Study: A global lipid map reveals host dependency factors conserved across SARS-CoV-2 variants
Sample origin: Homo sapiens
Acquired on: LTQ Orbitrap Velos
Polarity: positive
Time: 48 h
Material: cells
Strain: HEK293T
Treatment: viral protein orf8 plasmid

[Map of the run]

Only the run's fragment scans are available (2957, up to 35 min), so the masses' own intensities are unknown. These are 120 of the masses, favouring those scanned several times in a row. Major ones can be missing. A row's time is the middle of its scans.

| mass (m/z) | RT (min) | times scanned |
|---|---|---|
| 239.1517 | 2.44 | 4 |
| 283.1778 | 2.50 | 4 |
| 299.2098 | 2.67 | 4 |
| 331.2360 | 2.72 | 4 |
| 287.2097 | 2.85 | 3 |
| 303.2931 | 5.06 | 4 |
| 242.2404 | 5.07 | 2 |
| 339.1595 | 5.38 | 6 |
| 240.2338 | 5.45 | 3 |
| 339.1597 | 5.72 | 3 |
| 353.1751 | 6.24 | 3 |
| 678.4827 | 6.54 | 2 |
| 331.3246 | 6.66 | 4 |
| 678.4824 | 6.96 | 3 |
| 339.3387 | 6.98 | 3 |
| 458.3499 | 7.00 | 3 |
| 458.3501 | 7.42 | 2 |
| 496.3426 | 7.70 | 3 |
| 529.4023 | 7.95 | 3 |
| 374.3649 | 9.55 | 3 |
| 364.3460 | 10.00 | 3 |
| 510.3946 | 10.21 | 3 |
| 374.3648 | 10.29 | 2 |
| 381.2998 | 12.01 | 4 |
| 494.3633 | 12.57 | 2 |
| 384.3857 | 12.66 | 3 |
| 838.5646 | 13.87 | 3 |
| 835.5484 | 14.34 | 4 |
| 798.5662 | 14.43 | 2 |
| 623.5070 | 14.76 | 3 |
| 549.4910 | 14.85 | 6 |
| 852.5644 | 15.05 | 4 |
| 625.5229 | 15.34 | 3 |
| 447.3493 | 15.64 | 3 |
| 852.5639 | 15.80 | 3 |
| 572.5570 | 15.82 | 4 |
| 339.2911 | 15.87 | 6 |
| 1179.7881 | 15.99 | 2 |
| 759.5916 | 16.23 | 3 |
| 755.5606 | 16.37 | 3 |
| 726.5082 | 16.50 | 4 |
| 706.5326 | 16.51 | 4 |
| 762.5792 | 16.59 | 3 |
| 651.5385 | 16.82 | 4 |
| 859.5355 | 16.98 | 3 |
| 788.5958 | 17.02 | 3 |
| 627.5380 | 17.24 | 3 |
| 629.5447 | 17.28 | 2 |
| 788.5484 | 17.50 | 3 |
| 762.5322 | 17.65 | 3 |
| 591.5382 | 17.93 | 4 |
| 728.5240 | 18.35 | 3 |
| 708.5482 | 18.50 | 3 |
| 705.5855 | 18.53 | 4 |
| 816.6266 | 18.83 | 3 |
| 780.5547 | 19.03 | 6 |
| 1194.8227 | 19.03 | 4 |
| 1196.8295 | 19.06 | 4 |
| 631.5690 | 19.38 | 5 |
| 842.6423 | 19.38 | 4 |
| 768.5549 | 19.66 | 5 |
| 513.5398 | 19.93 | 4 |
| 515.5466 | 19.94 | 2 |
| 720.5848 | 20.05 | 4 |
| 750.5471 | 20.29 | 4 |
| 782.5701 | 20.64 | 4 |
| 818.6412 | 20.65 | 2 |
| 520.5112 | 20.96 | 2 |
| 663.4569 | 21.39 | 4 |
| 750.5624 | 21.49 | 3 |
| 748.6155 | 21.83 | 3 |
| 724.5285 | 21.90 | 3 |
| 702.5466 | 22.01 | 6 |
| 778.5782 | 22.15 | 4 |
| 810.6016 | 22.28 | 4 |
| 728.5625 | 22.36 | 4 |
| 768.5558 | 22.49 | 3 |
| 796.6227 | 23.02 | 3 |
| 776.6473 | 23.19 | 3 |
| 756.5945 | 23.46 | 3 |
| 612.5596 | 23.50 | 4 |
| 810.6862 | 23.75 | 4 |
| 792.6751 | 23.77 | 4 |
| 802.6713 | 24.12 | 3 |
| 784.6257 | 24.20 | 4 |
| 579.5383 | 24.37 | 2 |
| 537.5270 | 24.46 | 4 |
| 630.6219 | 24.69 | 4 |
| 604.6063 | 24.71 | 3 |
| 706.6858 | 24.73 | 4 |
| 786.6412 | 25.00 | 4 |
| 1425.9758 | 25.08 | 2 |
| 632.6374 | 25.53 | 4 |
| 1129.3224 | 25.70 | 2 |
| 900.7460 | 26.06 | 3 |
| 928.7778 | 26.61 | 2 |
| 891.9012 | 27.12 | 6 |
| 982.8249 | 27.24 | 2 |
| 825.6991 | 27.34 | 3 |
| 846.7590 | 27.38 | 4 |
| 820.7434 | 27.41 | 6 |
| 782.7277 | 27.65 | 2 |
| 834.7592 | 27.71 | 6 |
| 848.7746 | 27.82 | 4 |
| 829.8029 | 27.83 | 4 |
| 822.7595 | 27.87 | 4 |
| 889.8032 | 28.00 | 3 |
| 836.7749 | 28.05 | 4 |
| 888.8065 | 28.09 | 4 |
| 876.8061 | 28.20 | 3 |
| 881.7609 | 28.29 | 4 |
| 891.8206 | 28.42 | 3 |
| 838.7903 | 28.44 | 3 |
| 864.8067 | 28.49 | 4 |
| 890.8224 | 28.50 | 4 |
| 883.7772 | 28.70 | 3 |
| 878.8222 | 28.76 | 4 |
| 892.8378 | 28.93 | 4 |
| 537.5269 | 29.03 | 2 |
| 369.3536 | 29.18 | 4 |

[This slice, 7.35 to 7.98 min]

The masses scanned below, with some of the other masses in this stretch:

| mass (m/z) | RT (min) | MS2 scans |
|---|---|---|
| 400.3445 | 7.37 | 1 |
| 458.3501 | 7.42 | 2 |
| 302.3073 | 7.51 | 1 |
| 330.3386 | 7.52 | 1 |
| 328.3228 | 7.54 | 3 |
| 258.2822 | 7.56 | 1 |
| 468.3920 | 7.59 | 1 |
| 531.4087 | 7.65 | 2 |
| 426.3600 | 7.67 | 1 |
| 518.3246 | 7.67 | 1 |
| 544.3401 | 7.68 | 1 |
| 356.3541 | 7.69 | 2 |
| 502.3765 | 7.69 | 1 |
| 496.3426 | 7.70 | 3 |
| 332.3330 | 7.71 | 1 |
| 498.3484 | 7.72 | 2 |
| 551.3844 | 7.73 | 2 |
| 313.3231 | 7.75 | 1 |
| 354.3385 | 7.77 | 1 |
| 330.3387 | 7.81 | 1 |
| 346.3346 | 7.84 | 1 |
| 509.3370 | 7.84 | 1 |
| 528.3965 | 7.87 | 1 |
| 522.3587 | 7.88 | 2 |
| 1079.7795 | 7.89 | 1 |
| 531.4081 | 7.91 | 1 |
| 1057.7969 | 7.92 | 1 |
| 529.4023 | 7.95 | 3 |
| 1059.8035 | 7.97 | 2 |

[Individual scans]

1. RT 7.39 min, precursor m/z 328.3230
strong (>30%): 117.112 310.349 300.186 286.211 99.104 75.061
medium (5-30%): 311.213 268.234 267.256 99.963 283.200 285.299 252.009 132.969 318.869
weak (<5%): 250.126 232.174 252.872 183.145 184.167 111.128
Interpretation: Best ion formula, uncertain: C20H42NO2+. Some main peaks are unassigned, so the spectrum may be mixed.

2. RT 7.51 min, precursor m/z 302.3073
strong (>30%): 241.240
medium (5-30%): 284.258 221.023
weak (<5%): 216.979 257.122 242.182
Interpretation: The ion is C18H40NO2+.

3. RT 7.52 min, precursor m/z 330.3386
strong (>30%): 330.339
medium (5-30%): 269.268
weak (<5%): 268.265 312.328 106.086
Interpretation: The ion is C20H44NO2+. This scan alone may not settle the call.

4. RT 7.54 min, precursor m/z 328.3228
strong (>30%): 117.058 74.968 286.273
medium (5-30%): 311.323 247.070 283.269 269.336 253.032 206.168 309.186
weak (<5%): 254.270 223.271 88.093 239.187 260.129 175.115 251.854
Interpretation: Best ion formula, uncertain: C20H42NO2+.

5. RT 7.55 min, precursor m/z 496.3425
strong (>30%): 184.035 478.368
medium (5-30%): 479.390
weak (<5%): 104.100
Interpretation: The ion is C24H51NO7P+. This scan alone may not settle the call. Some main peaks are unassigned, so the spectrum may be mixed.

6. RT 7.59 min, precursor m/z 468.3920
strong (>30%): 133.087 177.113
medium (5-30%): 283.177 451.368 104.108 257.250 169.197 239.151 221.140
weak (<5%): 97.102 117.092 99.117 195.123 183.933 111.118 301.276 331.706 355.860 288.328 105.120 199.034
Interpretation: C24H54NO7+; most likely C24H50O7 as [M+NH4]+. No structure assigned.
Chance of each structure for C24H50O7 [M+NH4]+:
  Hexaethylene glycol monododecyl ether, CCCCCCCCCCCCOCCOCCOCCOCCOCCOCCO 0.55
  not listed 0.45
Annotated peaks:
  m/z 97.102 C7H13+
  m/z 99.117 C7H15+
  m/z 117.092 C6H13O2+
  m/z 169.197 C12H25+
  m/z 239.151 C10H23O6+
  m/z 283.177 C12H27O7+

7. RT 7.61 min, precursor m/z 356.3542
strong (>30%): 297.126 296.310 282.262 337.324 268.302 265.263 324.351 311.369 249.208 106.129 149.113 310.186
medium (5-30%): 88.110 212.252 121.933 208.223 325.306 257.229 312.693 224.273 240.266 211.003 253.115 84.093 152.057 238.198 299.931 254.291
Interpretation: Best ion formula, uncertain: C22H46NO2+. Some main peaks are unassigned, so the spectrum may be mixed.

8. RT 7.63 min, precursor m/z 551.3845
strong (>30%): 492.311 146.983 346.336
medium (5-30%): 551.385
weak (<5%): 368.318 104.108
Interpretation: Best ion formula, uncertain: C32H52N2NaO4+. This ion alone may not settle the call.
Annotated peaks:
  m/z 346.336 C23H42N2+•
  m/z 368.318 C22H42NO3+
  m/z 492.311 C29H43NNaO4+
  m/z 551.385 C32H52N2NaO4+ (precursor)

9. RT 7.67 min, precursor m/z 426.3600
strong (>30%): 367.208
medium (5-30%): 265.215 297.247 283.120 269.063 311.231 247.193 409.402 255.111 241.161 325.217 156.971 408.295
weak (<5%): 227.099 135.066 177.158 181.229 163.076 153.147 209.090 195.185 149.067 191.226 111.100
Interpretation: Best ion formula, uncertain: C25H48NO4+. This scan alone may not settle the call. Some main peaks are unassigned, so the spectrum may be mixed.

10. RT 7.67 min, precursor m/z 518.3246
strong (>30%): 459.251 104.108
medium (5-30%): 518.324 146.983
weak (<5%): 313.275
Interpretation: Likely the lipid LPC 16:0 (C24H50NO7P, [M+Na]+).
Annotated peaks:
  m/z 104.108 C5H14NO+
  m/z 146.983 C2H5NaO4P+
  m/z 313.275 C19H37O3+
  m/z 459.251 C21H41NaO7P+
  m/z 518.324 C24H50NNaO7P+ (precursor)

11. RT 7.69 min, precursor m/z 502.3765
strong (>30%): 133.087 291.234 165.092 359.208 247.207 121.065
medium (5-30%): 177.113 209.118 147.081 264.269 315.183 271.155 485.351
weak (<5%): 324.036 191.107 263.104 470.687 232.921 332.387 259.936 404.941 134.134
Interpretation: Tentatively CCCCCCCCCc1ccc(OCCOCCOCCOCCOCCOCCO)cc1 or a related isomer (C27H48O7, [M+NH4]+). Likely class: Benzene and substituted derivatives.
Chance of each structure for C27H48O7 [M+NH4]+:
  CCCCCCCCCc1ccc(OCCOCCOCCOCCOCCOCCO)cc1 0.37
  CCCCCCC(C)(C)c1ccc(OCCOCCOCCOCCOCCOCCO)cc1 0.29
  CCC(C)CCC(CC)c1ccc(OCCOCCOCCOCCOCCOCCO)cc1 0.04
  not listed 0.30
Annotated peaks:
  m/z 121.065 C8H9O+
  m/z 147.081 C10H11O+
  m/z 165.092 C10H13O2+
  m/z 209.118 C12H17O3+
  m/z 247.207 C17H27O+
  m/z 264.269 C18H34N+
  m/z 271.155 C14H23O5+
  m/z 315.183 C16H27O6+
  m/z 359.208 C18H31O7+
  m/z 485.351 C27H49O7+

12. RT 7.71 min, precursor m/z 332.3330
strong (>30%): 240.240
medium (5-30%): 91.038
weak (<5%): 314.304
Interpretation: The ion is C23H42N+. This scan alone may not settle the call. Some main peaks are unassigned, so the spectrum may be mixed.

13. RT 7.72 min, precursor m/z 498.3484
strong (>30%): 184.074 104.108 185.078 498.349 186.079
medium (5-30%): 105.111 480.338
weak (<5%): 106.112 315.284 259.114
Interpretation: Best ion formula, uncertain: C24H51NO7P+. What was isolated is the M+2 isotope of that ion.

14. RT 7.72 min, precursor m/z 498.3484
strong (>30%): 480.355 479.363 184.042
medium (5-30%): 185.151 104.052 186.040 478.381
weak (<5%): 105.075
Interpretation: Best ion formula, uncertain: C24H51NO7P+. What was isolated is the M+2 isotope of that ion.

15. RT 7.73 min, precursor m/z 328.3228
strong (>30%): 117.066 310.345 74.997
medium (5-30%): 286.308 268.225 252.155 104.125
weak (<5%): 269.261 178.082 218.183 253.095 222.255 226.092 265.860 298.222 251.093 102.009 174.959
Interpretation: Best ion formula, uncertain: C20H42NO2+. Some main peaks are unassigned, so the spectrum may be mixed.

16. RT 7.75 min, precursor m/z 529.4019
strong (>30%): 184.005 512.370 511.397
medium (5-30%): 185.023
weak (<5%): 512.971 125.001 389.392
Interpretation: Best ion formula, uncertain: C32H53N2O4+. This scan alone may not settle the call.

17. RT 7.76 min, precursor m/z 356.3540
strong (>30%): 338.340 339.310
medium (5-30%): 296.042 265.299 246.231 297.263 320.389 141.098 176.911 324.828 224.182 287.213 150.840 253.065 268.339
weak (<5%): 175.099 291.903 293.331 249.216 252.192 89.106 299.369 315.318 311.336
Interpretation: Best ion formula, uncertain: C22H46NO2+.

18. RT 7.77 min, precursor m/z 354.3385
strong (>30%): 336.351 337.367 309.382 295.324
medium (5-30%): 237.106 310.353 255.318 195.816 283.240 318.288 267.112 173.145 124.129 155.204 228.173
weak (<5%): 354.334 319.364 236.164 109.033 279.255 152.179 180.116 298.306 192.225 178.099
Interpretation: Best ion formula, uncertain: C22H44NO2+. Some main peaks are unassigned, so the spectrum may be mixed.

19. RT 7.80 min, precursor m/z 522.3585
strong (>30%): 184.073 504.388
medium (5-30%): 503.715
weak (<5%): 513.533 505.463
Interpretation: The ion is C26H53NO7P+. This scan alone may not settle the call.

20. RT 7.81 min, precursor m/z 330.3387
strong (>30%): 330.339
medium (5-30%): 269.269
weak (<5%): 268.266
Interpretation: The ion is C20H44NO2+. This scan alone may not settle the call.

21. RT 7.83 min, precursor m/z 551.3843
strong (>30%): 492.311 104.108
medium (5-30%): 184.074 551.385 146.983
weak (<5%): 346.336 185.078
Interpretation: Best ion formula, uncertain: C32H52N2NaO4+. This ion alone may not settle the call.
Annotated peaks:
  m/z 104.108 C5H14NO+
  m/z 492.311 C29H43NNaO4+
  m/z 551.385 C32H52N2NaO4+ (precursor)

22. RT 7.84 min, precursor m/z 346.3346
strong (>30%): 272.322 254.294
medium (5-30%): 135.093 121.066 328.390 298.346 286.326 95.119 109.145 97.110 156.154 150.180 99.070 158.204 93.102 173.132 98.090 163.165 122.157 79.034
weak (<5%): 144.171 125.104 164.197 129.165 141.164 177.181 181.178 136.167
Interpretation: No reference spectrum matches. No formula scored well. Low-mass fragments fit 135.093 C8H11N2+, 121.066 C8H9O+.

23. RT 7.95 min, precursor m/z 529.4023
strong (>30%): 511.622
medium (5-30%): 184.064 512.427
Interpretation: Best ion formula, uncertain: C32H53N2O4+. This scan alone may not settle the call. Some main peaks are unassigned, so the spectrum may be mixed.

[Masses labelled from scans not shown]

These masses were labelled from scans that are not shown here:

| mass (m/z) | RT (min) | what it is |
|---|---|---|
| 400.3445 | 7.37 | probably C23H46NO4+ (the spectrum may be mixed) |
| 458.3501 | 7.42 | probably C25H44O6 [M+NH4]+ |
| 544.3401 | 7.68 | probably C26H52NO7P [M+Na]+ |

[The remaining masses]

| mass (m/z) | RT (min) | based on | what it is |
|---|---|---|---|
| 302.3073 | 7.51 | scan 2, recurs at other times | probably C18H40NO2+ (perhaps background, or a peak's tail) |
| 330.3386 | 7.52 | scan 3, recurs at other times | probably C20H44NO2+ (perhaps background, or a peak's tail) |
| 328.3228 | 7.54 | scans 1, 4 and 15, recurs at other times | tentatively C20H42NO2+ (the spectrum may be mixed) (perhaps background, or a peak's tail) |
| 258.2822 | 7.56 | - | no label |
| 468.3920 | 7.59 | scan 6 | probably C24H50O7 [M+NH4]+ |
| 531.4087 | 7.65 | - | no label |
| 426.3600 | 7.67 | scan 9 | tentatively C25H48NO4+ (the spectrum may be mixed) |
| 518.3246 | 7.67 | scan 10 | likely LPC 16:0, C24H50NO7P [M+Na]+ |
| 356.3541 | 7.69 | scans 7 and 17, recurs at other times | tentatively C22H46NO2+ (the spectrum may be mixed) (perhaps background, or a peak's tail) |
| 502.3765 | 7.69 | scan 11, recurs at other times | tentatively CCCCCCCCCc1ccc(OCCOCCOCCOCCOCCOCCO)cc1 or an isomer, C27H48O7 [M+NH4]+, usually a lab contaminant (perhaps background, or a peak's tail) |
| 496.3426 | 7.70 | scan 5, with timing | probably [M+H]+ of the molecule that gives 518.3246 (likely LPC 16:0) |
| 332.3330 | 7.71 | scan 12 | probably C23H42N+ (the spectrum may be mixed) |
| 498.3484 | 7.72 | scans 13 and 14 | perhaps an isotope peak of C24H51NO7P+ |
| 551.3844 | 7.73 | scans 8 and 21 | tentatively C32H52N2NaO4+ |
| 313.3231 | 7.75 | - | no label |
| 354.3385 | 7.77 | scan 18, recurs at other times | tentatively C22H44NO2+ (the spectrum may be mixed) (perhaps background, or a peak's tail) |
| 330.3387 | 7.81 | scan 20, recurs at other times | probably C20H44NO2+ (perhaps background, or a peak's tail) |
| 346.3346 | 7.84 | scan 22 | no label |
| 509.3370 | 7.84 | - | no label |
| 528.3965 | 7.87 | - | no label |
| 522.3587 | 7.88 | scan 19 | probably C26H53NO7P+ |
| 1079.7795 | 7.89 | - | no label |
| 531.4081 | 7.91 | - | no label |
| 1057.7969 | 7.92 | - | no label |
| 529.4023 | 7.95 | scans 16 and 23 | tentatively C32H53N2O4+ |
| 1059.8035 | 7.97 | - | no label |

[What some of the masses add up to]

- At 7.67 min, 2 masses probably come from one molecule, likely LPC 16:0 (C24H50NO7P): 518.3246 [M+Na]+ and 496.3426 [M+H]+.